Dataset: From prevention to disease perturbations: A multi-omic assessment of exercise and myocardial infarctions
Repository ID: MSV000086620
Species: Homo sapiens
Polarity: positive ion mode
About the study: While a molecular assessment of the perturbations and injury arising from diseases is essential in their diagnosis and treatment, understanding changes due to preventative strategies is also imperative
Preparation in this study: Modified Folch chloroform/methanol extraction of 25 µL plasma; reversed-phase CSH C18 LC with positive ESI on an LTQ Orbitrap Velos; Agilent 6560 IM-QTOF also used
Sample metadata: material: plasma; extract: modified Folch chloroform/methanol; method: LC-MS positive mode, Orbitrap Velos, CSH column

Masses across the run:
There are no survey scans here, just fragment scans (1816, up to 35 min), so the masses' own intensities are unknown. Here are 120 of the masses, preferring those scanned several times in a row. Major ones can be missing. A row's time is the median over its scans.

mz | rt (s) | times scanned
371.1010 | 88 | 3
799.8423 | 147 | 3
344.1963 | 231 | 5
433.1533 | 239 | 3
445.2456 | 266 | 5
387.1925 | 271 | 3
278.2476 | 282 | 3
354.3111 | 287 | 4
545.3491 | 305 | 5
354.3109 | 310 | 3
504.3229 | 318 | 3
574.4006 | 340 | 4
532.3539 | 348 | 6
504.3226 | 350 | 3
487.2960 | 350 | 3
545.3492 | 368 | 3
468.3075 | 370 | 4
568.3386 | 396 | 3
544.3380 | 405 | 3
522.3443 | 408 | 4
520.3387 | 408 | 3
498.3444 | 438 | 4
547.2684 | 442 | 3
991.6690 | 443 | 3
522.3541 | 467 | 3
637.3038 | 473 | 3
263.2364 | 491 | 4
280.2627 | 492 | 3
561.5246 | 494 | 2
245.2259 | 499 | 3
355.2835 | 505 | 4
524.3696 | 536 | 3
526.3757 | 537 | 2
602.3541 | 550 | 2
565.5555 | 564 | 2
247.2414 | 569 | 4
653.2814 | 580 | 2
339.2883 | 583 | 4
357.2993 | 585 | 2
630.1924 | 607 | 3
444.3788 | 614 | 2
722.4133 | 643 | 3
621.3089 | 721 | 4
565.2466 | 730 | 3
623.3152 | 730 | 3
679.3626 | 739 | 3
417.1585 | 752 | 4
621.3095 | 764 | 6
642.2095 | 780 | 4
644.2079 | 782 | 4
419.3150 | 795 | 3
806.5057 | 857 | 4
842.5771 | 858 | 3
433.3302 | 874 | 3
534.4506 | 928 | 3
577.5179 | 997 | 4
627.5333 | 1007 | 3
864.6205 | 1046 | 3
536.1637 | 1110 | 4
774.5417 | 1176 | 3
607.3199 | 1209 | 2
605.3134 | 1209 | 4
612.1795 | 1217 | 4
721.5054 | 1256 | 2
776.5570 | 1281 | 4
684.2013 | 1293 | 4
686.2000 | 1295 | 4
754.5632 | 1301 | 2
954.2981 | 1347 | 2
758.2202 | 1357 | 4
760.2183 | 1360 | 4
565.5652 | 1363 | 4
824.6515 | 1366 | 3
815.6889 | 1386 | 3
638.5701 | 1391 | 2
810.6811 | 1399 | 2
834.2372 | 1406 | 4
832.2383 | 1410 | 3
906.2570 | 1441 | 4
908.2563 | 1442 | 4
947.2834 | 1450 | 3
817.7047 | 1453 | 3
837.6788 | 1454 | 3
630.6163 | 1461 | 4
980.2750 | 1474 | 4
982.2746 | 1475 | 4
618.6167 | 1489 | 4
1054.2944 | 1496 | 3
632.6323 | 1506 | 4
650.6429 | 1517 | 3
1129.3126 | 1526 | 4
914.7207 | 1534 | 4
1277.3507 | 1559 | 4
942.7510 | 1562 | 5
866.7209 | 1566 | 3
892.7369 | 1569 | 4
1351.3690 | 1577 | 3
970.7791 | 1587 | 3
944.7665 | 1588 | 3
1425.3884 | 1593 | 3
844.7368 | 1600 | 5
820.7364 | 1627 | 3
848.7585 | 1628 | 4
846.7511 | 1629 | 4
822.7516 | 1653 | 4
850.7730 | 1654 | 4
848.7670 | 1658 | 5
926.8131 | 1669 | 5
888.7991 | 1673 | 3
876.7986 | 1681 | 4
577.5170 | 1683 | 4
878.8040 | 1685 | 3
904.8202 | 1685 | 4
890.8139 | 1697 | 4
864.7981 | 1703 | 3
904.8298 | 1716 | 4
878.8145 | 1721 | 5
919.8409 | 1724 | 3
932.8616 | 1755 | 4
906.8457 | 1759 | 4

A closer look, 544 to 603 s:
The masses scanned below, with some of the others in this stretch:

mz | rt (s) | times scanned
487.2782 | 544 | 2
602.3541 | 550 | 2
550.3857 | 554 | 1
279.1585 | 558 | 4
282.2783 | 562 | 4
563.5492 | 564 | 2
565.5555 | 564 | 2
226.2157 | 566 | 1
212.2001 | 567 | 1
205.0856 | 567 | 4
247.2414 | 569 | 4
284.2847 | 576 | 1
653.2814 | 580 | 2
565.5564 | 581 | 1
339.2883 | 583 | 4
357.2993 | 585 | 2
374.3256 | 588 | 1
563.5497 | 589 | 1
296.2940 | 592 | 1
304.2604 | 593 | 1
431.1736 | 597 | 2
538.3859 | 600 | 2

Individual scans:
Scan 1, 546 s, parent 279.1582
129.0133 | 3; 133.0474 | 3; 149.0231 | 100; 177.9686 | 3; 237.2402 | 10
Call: Ion C16H23O4+, likely [M+H]+ of C16H22O4; structure open. Class: Benzene and substituted derivatives.
Candidates for C16H22O4 [M+H]+, with the chance of each: 0.27 Dibutyl phthalate, CCCCOC(=O)c1ccccc1C(=O)OCCCC | 0.09 Diisobutyl phthalate, CC(C)COC(=O)c1ccccc1C(=O)OCC(C)C | 0.07 Octyl hydrogen phthalate, CCCCCCCCOC(=O)c1ccccc1C(=O)O | 0.57 other
Fragment ions: 149.0231 C8H5O3+

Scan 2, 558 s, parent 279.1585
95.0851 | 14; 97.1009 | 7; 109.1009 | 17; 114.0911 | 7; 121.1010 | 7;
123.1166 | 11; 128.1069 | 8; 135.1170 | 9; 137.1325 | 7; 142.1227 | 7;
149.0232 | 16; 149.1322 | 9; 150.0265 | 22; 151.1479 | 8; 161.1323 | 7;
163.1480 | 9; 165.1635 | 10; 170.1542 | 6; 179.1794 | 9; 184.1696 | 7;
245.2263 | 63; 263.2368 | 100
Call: Ion C16H23O4+, likely [M+H]+ of C16H22O4; structure open. Much of the strong signal is not assigned to this ion.

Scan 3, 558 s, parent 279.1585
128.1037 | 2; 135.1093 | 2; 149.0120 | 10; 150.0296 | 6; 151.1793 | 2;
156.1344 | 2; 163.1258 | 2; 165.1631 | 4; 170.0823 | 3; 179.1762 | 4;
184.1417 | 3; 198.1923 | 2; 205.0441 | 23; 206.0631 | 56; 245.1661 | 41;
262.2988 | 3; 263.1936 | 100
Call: The ion is C16H23O4+. A better scan would help confirm this. Much of the strong signal is not assigned to this ion.

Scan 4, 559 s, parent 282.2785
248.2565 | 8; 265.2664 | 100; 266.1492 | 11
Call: The ion is C18H36NO+. Much of the strong signal is not assigned to this ion.

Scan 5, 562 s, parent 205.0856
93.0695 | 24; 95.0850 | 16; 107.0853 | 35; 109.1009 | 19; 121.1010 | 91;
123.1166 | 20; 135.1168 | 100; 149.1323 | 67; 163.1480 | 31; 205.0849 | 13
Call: The ion is C12H13O3+.

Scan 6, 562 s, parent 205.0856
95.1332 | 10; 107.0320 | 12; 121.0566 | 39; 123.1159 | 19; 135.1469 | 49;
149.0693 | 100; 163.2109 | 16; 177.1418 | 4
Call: The ion is C12H13O3+. A better scan would help confirm this. Much of the strong signal is not assigned to this ion.

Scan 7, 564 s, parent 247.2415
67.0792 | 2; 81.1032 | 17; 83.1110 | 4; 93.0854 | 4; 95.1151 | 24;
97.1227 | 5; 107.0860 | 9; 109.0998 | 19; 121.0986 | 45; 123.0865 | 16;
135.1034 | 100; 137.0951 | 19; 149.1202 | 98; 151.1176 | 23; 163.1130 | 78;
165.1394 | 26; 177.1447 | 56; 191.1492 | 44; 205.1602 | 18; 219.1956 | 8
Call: Tentative composition C18H31+. A better scan would help confirm this. Much of the strong signal is not assigned to this ion.

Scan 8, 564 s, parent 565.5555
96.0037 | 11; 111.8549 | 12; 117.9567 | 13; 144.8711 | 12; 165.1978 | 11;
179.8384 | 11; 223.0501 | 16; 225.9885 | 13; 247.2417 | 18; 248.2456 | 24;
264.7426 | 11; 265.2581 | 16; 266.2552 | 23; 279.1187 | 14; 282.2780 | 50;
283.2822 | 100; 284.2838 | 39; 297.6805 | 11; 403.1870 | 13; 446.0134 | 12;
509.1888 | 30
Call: Tentative composition C36H71N2O2+. The selected precursor is its M+2 isotope peak.

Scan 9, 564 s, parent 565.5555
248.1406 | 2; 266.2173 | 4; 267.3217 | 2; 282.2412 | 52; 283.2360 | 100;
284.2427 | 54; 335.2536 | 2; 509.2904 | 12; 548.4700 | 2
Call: Tentative composition C36H71N2O2+. The selected precursor is its M+2 isotope peak.

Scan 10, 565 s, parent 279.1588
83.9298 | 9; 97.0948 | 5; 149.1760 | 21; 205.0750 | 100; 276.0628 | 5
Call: The ion is C16H23O4+. A better scan would help confirm this. Much of the strong signal is not assigned to this ion.

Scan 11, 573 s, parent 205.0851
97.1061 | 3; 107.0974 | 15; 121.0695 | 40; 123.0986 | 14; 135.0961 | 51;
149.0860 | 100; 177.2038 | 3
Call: The ion is C12H13O3+. A better scan would help confirm this. Much of the strong signal is not assigned to this ion.

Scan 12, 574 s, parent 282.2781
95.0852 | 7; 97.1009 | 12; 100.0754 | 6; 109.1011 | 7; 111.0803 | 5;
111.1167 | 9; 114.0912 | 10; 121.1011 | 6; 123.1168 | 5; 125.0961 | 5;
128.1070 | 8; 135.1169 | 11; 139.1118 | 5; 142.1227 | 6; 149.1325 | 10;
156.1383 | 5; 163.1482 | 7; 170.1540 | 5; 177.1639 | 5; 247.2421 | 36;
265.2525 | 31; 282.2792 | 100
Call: A weak lead: FA 18:1 amide, C18H35NO, [M+H]+.
Fragment ions: 282.2792 precursor | 265.2525 C18H33O+ loss of NH3 | 247.2421 C18H31+ loss of H2O + NH3 | 170.1540 C10H20NO+ | 156.1383 C9H18NO+ | 149.1325 C11H17+ | 142.1227 C8H16NO+ | 139.1118 C9H15O+ | 135.1169 C10H15+ | 128.1070 C7H14NO+ | 125.0961 C8H13O+ | 123.1168 C9H15+ | 121.1011 C9H13+ | 114.0912 C6H12NO+ | 111.1167 C8H15+ | 111.0803 C7H11O+ | 109.1011 C8H13+ | 100.0754 C5H10NO+ | 97.1009 C7H13+ | 95.0852 C7H11+

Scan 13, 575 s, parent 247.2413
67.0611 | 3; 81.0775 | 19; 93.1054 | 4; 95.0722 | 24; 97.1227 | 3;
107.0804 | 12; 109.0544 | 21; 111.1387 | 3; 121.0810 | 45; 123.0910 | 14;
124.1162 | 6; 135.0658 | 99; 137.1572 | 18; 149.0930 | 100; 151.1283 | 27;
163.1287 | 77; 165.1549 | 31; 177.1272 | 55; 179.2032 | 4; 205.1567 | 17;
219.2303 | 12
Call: Tentative composition C18H31+. A better scan would help confirm this. Much of the strong signal is not assigned to this ion.

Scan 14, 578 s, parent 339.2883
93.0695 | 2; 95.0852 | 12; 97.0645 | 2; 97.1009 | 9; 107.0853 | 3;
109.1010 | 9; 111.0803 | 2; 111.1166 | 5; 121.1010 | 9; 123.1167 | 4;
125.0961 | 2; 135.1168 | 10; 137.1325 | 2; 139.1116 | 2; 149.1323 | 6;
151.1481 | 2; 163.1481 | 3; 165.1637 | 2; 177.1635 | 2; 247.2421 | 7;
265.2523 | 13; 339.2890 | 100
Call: Ion C21H39O3+, likely [M+H-H2O]+ of C21H40O4; structure open.
Fragment ions: 339.2890 precursor | 265.2523 C18H33O+ loss of C3H6O2 | 247.2421 C18H31+ loss of C3H8O3 | 177.1635 C13H21+ | 165.1637 C12H21+ | 163.1481 C12H19+ | 151.1481 C11H19+ | 149.1323 C11H17+ | 139.1116 C9H15O+ | 137.1325 C10H17+ | 135.1168 C10H15+ | 125.0961 C8H13O+ | 123.1167 C9H15+ | 121.1010 C9H13+ | 111.1166 C8H15+ | 111.0803 C7H11O+ | 109.1010 C8H13+ | 107.0853 C8H11+ | 97.1009 C7H13+ | 97.0645 C6H9O+ | 95.0852 C7H11+ | 93.0695 C7H9+

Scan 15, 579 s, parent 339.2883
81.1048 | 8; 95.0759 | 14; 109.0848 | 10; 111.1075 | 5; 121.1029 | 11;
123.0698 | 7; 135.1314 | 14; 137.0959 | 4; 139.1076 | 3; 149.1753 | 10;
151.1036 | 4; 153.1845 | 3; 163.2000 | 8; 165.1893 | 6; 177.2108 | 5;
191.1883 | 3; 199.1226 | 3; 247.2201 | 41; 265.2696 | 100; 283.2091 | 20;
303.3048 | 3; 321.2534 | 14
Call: The ion is C21H39O3+. A better scan would help confirm this. Much of the strong signal is not assigned to this ion.

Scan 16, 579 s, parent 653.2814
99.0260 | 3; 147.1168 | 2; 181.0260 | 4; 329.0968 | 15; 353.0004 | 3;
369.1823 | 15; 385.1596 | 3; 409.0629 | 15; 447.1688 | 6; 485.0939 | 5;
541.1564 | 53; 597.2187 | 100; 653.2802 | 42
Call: Precursor loses C4H8 to 597.2187. Ranked ion formulas (unconfirmed): C36H40F3N2O6+ 0.42. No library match.

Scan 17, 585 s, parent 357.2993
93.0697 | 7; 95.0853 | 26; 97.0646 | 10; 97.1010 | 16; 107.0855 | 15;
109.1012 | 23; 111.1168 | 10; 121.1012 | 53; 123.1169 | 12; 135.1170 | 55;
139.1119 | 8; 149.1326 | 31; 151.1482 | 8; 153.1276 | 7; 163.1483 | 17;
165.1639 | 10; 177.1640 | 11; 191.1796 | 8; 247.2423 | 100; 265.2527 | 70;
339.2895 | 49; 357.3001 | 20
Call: Appears at about the same time as scan 14, and together they fit one molecule, C21H40O4, as [M+H-H2O]+ there and [M+H]+ here. MG 18:1, C21H40O4, [M+H]+ (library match).
Fragment ions: 357.3001 precursor | 339.2895 C21H39O3+ loss of H2O | 265.2527 C18H33O+ loss of C3H8O3 | 247.2423 C18H31+ | 191.1796 C14H23+ | 177.1640 C13H21+ | 165.1639 C12H21+ | 163.1483 C12H19+ | 153.1276 C10H17O+ | 151.1482 C11H19+ | 149.1326 C11H17+ | 139.1119 C9H15O+ | 135.1170 C10H15+ | 123.1169 C9H15+ | 121.1012 C9H13+ | 111.1168 C8H15+ | 109.1012 C8H13+ | 107.0855 C8H11+ | 97.1010 C7H13+ | 97.0646 C6H9O+ | 95.0853 C7H11+ | 93.0697 C7H9+

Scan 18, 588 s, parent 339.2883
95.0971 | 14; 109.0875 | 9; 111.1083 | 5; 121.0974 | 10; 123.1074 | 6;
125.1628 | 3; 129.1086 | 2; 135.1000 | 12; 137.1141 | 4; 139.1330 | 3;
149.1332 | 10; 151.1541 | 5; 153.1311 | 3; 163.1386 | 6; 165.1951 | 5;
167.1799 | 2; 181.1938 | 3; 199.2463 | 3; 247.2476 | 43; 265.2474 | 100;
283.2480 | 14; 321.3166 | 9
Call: Appears at about the same time as scan 17, and together they fit one molecule, C21H40O4, as [M+H]+ there and [M+H-H2O]+ here. So this ion is probably C21H39O3+.

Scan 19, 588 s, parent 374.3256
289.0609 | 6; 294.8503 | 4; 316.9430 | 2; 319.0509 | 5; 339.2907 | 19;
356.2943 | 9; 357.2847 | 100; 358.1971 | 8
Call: Tentative composition C21H44NO4+.

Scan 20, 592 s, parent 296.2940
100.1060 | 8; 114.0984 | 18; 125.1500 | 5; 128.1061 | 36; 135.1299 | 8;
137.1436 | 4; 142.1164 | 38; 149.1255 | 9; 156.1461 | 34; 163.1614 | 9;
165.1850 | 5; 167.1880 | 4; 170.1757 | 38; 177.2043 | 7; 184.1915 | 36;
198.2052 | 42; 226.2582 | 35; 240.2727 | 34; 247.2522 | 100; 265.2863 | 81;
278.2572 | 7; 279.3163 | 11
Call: Tentative composition C19H38NO+. Much of the strong signal is not assigned to this ion.

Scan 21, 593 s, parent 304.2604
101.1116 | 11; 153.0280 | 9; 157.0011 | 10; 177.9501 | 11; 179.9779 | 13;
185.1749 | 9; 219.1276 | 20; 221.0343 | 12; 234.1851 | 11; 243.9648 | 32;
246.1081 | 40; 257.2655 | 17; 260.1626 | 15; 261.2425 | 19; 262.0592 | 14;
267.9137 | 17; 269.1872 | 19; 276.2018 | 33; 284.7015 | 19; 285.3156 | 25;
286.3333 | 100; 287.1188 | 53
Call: The ion is C18H35NNaO+. Another ion of the same compound would help confirm this.

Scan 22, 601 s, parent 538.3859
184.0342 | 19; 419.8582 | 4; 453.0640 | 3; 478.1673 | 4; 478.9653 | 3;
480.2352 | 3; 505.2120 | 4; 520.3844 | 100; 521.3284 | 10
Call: The ion is C27H57NO7P+. A better scan would help confirm this. Much of the strong signal is not assigned to this ion.

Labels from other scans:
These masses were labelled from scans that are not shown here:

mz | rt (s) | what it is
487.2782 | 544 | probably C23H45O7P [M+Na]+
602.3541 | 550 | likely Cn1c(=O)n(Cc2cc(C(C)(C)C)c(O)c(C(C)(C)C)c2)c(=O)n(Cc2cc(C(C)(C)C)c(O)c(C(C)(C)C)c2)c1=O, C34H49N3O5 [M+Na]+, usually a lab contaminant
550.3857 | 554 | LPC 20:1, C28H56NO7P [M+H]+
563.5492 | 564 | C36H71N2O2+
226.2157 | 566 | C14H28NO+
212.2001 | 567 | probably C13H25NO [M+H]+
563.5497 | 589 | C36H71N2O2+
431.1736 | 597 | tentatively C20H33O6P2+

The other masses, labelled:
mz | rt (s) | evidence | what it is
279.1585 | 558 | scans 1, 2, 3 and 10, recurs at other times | probably C16H22O4 [M+H]+ (perhaps background, or a peak's tail)
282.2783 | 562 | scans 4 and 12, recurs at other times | tentatively FA 18:1 amide, C18H35NO [M+H]+, usually a lab contaminant (perhaps background, or a peak's tail)
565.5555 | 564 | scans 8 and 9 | perhaps an isotope peak of C36H71N2O2+
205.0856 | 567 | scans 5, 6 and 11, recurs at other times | probably C12H13O3+ (perhaps background, or a peak's tail)
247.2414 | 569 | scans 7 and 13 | tentatively C18H31+ (the spectrum may be mixed)
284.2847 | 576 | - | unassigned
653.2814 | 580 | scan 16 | unassigned
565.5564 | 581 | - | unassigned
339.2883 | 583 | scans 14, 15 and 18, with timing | probably [M+H-H2O]+ of the molecule that gives 357.2993 (putatively MG 18:1)
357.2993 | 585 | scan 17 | putatively MG 18:1, C21H40O4 [M+H]+
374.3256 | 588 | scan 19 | tentatively C21H44NO4+
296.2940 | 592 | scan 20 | tentatively C19H38NO+ (the spectrum may be mixed)
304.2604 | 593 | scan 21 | probably C18H35NNaO+
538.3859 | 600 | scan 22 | probably C27H57NO7P+ (the spectrum may be mixed)

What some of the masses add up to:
- At 585 s, 2 masses probably come from one molecule, putatively MG 18:1 (C21H40O4): 357.2993 [M+H]+ and 339.2883 [M+H-H2O]+.